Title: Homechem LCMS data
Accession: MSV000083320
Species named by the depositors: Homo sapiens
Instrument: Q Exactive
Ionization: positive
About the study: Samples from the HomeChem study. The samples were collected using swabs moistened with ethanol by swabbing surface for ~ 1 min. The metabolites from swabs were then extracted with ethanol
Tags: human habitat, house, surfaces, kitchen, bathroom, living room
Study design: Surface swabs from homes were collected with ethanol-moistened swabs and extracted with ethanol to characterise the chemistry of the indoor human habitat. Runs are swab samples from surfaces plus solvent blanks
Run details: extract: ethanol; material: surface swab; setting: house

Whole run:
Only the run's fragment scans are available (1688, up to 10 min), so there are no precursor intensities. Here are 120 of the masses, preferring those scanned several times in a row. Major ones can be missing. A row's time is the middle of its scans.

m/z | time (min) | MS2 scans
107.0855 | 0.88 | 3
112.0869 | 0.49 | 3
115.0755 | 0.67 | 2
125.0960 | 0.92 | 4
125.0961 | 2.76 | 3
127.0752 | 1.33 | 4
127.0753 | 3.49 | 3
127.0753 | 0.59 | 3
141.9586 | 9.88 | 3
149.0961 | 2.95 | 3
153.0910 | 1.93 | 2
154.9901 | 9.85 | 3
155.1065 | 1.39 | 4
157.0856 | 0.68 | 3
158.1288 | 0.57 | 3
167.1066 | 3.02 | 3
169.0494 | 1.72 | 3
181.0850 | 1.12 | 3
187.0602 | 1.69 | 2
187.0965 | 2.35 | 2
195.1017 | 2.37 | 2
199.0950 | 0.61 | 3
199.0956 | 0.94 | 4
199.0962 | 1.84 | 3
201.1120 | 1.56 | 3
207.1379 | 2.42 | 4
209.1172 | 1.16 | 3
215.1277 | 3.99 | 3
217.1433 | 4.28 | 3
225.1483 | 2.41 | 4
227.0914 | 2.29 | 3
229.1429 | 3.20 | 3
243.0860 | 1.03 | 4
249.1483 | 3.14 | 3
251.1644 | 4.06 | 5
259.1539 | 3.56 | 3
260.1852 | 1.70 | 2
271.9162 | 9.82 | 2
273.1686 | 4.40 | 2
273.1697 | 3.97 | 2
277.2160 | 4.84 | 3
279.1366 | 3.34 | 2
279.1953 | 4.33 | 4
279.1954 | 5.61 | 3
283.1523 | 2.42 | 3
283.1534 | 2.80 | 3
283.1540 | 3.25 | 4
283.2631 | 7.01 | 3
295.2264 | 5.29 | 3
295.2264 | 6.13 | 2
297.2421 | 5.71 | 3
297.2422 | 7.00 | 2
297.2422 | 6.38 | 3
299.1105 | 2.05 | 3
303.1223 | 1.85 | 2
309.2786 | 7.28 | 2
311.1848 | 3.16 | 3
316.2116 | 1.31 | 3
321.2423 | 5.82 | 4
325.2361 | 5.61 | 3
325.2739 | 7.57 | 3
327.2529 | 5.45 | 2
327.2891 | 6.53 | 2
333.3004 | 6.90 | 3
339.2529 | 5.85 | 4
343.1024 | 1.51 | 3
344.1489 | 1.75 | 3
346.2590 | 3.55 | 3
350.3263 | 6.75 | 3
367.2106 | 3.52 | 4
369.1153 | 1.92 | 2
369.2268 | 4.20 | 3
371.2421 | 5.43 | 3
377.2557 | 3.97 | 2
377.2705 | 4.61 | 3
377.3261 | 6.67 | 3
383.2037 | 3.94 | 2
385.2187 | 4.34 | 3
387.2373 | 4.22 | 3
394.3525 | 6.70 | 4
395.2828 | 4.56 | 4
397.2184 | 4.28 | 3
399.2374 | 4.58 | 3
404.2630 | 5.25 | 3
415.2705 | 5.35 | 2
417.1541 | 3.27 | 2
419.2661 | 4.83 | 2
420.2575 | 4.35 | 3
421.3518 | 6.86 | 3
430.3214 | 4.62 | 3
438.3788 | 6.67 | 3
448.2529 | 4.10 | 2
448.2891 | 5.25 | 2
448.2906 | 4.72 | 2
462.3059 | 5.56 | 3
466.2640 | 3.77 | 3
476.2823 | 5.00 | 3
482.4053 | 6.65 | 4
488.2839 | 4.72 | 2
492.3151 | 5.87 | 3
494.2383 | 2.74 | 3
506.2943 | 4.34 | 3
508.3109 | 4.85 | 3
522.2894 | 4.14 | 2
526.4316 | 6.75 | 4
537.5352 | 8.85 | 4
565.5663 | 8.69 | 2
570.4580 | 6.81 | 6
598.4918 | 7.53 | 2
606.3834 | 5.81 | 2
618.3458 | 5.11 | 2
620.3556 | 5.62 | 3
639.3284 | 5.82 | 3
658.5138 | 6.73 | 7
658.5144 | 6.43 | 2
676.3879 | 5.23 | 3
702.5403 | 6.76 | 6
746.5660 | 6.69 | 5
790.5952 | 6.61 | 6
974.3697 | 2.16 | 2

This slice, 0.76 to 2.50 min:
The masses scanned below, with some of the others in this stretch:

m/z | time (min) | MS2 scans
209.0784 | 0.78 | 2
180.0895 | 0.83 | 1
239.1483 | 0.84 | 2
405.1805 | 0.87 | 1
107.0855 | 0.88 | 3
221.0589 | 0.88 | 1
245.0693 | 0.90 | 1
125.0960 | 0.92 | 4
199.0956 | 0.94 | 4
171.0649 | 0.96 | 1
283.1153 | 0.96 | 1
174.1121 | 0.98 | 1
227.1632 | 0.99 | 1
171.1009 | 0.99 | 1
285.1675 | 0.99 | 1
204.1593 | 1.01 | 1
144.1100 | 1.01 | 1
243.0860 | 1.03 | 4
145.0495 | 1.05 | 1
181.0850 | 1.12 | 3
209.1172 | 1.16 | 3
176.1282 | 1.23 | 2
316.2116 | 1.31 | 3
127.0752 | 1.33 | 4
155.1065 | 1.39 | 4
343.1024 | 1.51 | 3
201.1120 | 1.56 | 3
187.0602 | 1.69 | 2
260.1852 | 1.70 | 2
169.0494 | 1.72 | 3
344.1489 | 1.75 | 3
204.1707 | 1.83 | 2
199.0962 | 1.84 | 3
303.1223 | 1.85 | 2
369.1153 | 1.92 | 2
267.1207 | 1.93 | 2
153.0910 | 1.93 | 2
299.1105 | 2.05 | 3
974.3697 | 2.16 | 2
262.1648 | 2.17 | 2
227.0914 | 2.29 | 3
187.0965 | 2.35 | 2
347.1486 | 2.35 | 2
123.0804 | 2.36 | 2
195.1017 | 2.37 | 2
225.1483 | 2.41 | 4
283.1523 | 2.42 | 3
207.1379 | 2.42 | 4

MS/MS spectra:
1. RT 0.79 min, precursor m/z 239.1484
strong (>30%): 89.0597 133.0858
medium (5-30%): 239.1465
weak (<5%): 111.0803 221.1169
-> [M+H]+ of C10H22O6, probably pentaethylene glycol, OCCOCCOCCOCCOCCO. Confidence 0.86. Class: Organooxygen compounds.
Fragment ions:
  89.0597 = C4H9O2+
  133.0858 = C6H13O3+
  239.1465 = C10H23O6+ (precursor)
Structure candidates for C10H22O6 [M+H]+, most likely first:
  pentaethylene glycol, OCCOCCOCCOCCOCCO 0.86
  not listed 0.14

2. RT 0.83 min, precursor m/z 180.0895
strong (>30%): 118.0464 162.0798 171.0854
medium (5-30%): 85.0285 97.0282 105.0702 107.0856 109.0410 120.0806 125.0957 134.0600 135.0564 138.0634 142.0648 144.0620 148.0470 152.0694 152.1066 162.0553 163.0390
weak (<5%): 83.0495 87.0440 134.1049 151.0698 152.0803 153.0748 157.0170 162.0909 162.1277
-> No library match. No confident formula. Precursor loses H2O to 162.0798. Small ions: 120.0806 C8H10N+, 107.0856 C8H11+, 105.0702 C8H9+.

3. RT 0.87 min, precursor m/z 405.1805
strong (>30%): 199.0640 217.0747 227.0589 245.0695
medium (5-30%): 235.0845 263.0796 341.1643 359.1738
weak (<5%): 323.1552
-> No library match. Formula candidates: C16H29N4O6S+, score 0.14.

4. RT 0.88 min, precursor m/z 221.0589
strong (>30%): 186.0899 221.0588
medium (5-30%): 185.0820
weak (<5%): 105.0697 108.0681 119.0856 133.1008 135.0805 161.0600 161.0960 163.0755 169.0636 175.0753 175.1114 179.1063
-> Ion C10H10ClN4+, likely [M+H]+ of C10H9ClN4; structure open. This scan alone may not settle the call. Confidence 0.84.
Fragment ions:
  185.0820 = C10H9N4+
  186.0899 = C10H10N4+•
  221.0588 = C10H10ClN4+ (precursor)

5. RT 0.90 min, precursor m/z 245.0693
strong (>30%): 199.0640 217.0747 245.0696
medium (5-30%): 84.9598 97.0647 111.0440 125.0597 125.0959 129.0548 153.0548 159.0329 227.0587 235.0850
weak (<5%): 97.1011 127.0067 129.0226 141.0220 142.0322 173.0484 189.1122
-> Likely metal adduct ion. Confidence 0.85.

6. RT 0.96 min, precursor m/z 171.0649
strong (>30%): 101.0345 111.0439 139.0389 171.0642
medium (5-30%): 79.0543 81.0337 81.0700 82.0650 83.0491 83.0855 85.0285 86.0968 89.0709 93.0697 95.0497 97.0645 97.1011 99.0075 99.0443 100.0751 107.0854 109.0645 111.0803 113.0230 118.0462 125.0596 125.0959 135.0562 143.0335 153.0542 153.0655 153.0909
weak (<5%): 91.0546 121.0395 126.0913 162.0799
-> Ion C8H11O4+, likely [M+H]+ of C8H10O4; structure open. Confidence 0.71.
Fragment ions:
  79.0543 = C6H7+
  81.0337 = C5H5O+
  81.0700 = C6H9+
  83.0491 = C5H7O+
  83.0855 = C6H11+
  85.0285 = C4H5O2+
  91.0546 = C7H7+
  93.0697 = C7H9+
  95.0497 = C6H7O+
  97.0645 = C6H9O+
  99.0075 = C4H3O3+
  99.0443 = C5H7O2+
  109.0645 = C7H9O+
  111.0439 = C6H7O2+
  113.0230 = C5H5O3+
  125.0596 = C7H9O2+
  139.0389 = C7H7O3+
  143.0335 = C6H7O4+
  153.0542 = C8H9O3+
  171.0642 = C8H11O4+ (precursor)

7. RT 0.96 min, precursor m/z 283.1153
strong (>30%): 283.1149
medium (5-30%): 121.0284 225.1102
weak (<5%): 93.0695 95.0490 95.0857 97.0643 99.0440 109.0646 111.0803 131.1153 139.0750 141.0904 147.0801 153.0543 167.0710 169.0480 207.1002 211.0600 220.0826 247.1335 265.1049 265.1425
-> Tentative composition C12H20NaO6+. Confidence 0.75.
Fragment ions:
  93.0695 = C7H9+
  95.0490 = C6H7O+
  95.0857 = C7H11+
  97.0643 = C6H9O+
  99.0440 = C5H7O2+
  109.0646 = C7H9O+
  111.0803 = C7H11O+
  121.0284 = C7H5O2+
  139.0750 = C8H11O2+
  141.0904 = C8H13O2+
  147.0801 = C10H11O+
  153.0543 = C8H9O3+
  167.0710 = C9H11O3+
  169.0480 = C6H10NaO4+
  225.1102 = C10H18NaO4+
  265.1049 = C12H18NaO5+
  283.1149 = C12H20NaO6+ (precursor)

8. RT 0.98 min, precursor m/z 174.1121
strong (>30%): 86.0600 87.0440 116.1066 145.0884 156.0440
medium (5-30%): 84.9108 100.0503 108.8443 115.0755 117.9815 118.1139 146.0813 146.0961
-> The ion is C8H16NO3+.

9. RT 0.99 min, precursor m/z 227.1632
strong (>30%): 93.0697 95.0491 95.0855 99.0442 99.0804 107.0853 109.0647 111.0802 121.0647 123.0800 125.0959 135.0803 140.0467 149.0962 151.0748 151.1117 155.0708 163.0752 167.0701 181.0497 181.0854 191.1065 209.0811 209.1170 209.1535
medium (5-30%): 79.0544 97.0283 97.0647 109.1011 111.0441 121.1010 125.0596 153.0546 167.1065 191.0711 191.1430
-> Ion C13H23O3+, likely [M+H]+ of C13H22O3; structure open. Confidence 0.93.
Fragment ions:
  79.0544 = C6H7+
  93.0697 = C7H9+
  95.0491 = C6H7O+
  95.0855 = C7H11+
  97.0283 = C5H5O2+
  97.0647 = C6H9O+
  99.0442 = C5H7O2+
  99.0804 = C6H11O+
  107.0853 = C8H11+
  109.0647 = C7H9O+
  109.1011 = C8H13+
  111.0441 = C6H7O2+
  111.0802 = C7H11O+
  121.0647 = C8H9O+
  125.0596 = C7H9O2+
  149.0962 = C10H13O+
  151.1117 = C10H15O+
  155.0708 = C8H11O3+
  167.1065 = C10H15O2+
  191.1430 = C13H19O+
  209.1535 = C13H21O2+

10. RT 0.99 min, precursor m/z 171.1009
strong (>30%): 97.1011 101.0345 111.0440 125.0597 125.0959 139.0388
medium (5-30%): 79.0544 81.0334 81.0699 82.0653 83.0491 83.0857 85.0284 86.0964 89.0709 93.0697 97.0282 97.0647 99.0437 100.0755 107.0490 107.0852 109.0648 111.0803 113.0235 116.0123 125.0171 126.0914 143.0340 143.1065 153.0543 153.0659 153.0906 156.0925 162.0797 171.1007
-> Ion C9H15O3+, likely [M+H]+ of C9H14O3; structure open. Confidence 0.86.
Fragment ions:
  79.0544 = C6H7+
  81.0334 = C5H5O+
  81.0699 = C6H9+
  83.0491 = C5H7O+
  83.0857 = C6H11+
  85.0284 = C4H5O2+
  93.0697 = C7H9+
  97.0282 = C5H5O2+
  97.0647 = C6H9O+
  97.1011 = C7H13+
  99.0437 = C5H7O2+
  107.0490 = C7H7O+
  107.0852 = C8H11+
  109.0648 = C7H9O+
  111.0440 = C6H7O2+
  111.0803 = C7H11O+
  113.0235 = C5H5O3+
  125.0597 = C7H9O2+
  143.1065 = C8H15O2+
  153.0906 = C9H13O2+
  171.1007 = C9H15O3+ (precursor)
Structure candidates for C9H14O3 [M+H]+, most likely first:
  4-hydroxybut-2-enyl 2-methylbut-2-enoate, CC=C(C)C(=O)OCC=CCO 0.16
  4-hydroxybut-2-enyl 3-methylbut-2-enoate, CC(C)=CC(=O)OCC=CCO 0.06
  not listed 0.78

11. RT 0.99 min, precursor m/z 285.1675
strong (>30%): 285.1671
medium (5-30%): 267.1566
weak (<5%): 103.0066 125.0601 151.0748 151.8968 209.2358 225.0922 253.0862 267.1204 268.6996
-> Tentative composition C13H26NaO5+. Confidence 0.68.
Fragment ions:
  125.0601 = C7H9O2+
  151.0748 = C9H11O2+
  267.1566 = C13H24NaO4+
  285.1671 = C13H26NaO5+ (precursor)

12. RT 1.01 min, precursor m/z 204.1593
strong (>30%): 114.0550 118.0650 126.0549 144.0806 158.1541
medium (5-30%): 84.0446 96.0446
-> Tentative composition C10H22NO3+.

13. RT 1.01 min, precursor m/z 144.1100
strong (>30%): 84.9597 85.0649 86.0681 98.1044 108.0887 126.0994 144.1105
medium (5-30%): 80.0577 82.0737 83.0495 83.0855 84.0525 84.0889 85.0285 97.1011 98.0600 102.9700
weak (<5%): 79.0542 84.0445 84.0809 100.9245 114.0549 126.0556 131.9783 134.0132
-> The ion is C8H15O2+. What was isolated is the M+1 isotope of that ion.

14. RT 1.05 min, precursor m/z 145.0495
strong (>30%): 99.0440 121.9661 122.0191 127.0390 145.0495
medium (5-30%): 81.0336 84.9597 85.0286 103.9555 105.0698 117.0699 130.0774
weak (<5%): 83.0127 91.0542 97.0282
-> The ion is C6H9O4+. This scan alone may not settle the call. Confidence 0.98.
Fragment ions:
  81.0336 = C5H5O+
  85.0286 = C4H5O2+
  99.0440 = C5H7O2+
  127.0390 = C6H7O3+
  145.0495 = C6H9O4+ (precursor)

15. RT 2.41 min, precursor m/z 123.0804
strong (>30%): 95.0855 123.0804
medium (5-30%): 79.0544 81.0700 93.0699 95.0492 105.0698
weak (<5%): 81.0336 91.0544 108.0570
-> The ion is C8H11O+. Confidence 1.00.
Fragment ions:
  79.0544 = C6H7+
  81.0336 = C5H5O+
  81.0700 = C6H9+
  93.0699 = C7H9+
  95.0492 = C6H7O+
  95.0855 = C7H11+
  105.0698 = C8H9+

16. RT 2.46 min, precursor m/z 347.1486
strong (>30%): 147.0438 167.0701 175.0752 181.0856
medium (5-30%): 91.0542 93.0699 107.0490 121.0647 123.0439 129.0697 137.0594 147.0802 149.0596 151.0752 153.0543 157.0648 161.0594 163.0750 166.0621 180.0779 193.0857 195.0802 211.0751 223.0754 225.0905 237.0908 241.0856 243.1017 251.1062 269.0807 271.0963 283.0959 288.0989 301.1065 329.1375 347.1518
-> The ion is C19H23O6+. Confidence 1.00.
Fragment ions:
  91.0542 = C7H7+
  93.0699 = C7H9+
  107.0490 = C7H7O+
  121.0647 = C8H9O+
  123.0439 = C7H7O2+
  129.0697 = C10H9+
  137.0594 = C8H9O2+
  147.0438 = C9H7O2+
  147.0802 = C10H11O+
  149.0596 = C9H9O2+
  151.0752 = C9H11O2+
  153.0543 = C8H9O3+
  157.0648 = C11H9O+
  161.0594 = C10H9O2+
  163.0750 = C10H11O2+
  167.0701 = C9H11O3+
  175.0752 = C11H11O2+
  180.0779 = C10H12O3+•
  181.0856 = C10H13O3+
  193.0857 = C11H13O3+
  195.0802 = C14H11O+
  211.0751 = C14H11O2+
  225.0905 = C15H13O2+
  237.0908 = C16H13O2+
  241.0856 = C15H13O3+
  243.1017 = C15H15O3+
  251.1062 = C17H15O2+
  269.0807 = C16H13O4+
  271.0963 = C16H15O4+
  283.0959 = C17H15O4+
  301.1065 = C17H17O5+
  329.1375 = C19H21O5+
  347.1518 = C19H23O6+ (precursor)

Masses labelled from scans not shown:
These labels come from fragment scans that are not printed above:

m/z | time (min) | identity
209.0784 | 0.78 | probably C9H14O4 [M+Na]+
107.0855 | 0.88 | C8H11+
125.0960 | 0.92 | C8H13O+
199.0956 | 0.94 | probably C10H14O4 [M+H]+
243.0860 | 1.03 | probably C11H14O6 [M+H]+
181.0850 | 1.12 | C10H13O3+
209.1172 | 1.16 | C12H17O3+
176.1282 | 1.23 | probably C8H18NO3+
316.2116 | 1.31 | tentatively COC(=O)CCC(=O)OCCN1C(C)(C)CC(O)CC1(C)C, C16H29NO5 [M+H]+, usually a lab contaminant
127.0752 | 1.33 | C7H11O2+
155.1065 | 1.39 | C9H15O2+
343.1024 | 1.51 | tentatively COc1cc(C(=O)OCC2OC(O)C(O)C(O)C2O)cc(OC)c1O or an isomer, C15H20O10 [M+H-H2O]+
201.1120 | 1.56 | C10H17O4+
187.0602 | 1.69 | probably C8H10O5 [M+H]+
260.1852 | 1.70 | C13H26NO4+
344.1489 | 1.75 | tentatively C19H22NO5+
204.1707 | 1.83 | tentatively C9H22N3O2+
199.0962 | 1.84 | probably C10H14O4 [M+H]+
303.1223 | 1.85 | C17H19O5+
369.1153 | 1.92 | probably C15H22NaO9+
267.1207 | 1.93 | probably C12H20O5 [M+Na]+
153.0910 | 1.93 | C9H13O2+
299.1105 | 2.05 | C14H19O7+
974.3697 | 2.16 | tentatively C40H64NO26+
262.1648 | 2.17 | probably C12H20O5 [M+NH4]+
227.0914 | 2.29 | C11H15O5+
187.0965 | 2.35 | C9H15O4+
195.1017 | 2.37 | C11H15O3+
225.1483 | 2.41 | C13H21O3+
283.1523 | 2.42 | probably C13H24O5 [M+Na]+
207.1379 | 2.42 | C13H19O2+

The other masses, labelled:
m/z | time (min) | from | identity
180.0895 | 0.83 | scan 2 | no label
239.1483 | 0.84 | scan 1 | likely pentaethylene glycol, C10H22O6 [M+H]+, usually a lab contaminant
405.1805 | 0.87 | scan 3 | no label
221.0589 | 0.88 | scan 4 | probably C10H9ClN4 [M+H]+
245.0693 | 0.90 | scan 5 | probably a metal adduct ion
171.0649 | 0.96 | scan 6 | probably C8H10O4 [M+H]+
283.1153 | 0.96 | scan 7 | tentatively C12H20NaO6+
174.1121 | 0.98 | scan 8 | probably C8H16NO3+
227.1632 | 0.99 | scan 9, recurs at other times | probably C13H22O3 [M+H]+ (perhaps background, or a peak's tail)
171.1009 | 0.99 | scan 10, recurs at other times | probably C9H14O3 [M+H]+ (perhaps background, or a peak's tail)
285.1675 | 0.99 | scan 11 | tentatively C13H26NaO5+
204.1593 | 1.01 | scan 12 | tentatively C10H22NO3+
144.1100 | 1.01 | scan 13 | perhaps an isotope peak of C8H15O2+
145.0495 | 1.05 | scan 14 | probably C6H9O4+
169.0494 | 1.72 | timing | probably [M+H-H2O]+ of the molecule that gives 187.0602 (C8H10O5)
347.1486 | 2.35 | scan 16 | C19H23O6+
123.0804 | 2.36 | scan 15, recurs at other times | C8H11O+ (perhaps background, or a peak's tail)

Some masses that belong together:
- At 1.69 min, 2 masses probably come from one molecule, C8H10O5: 187.0602 [M+H]+ and 169.0494 [M+H-H2O]+.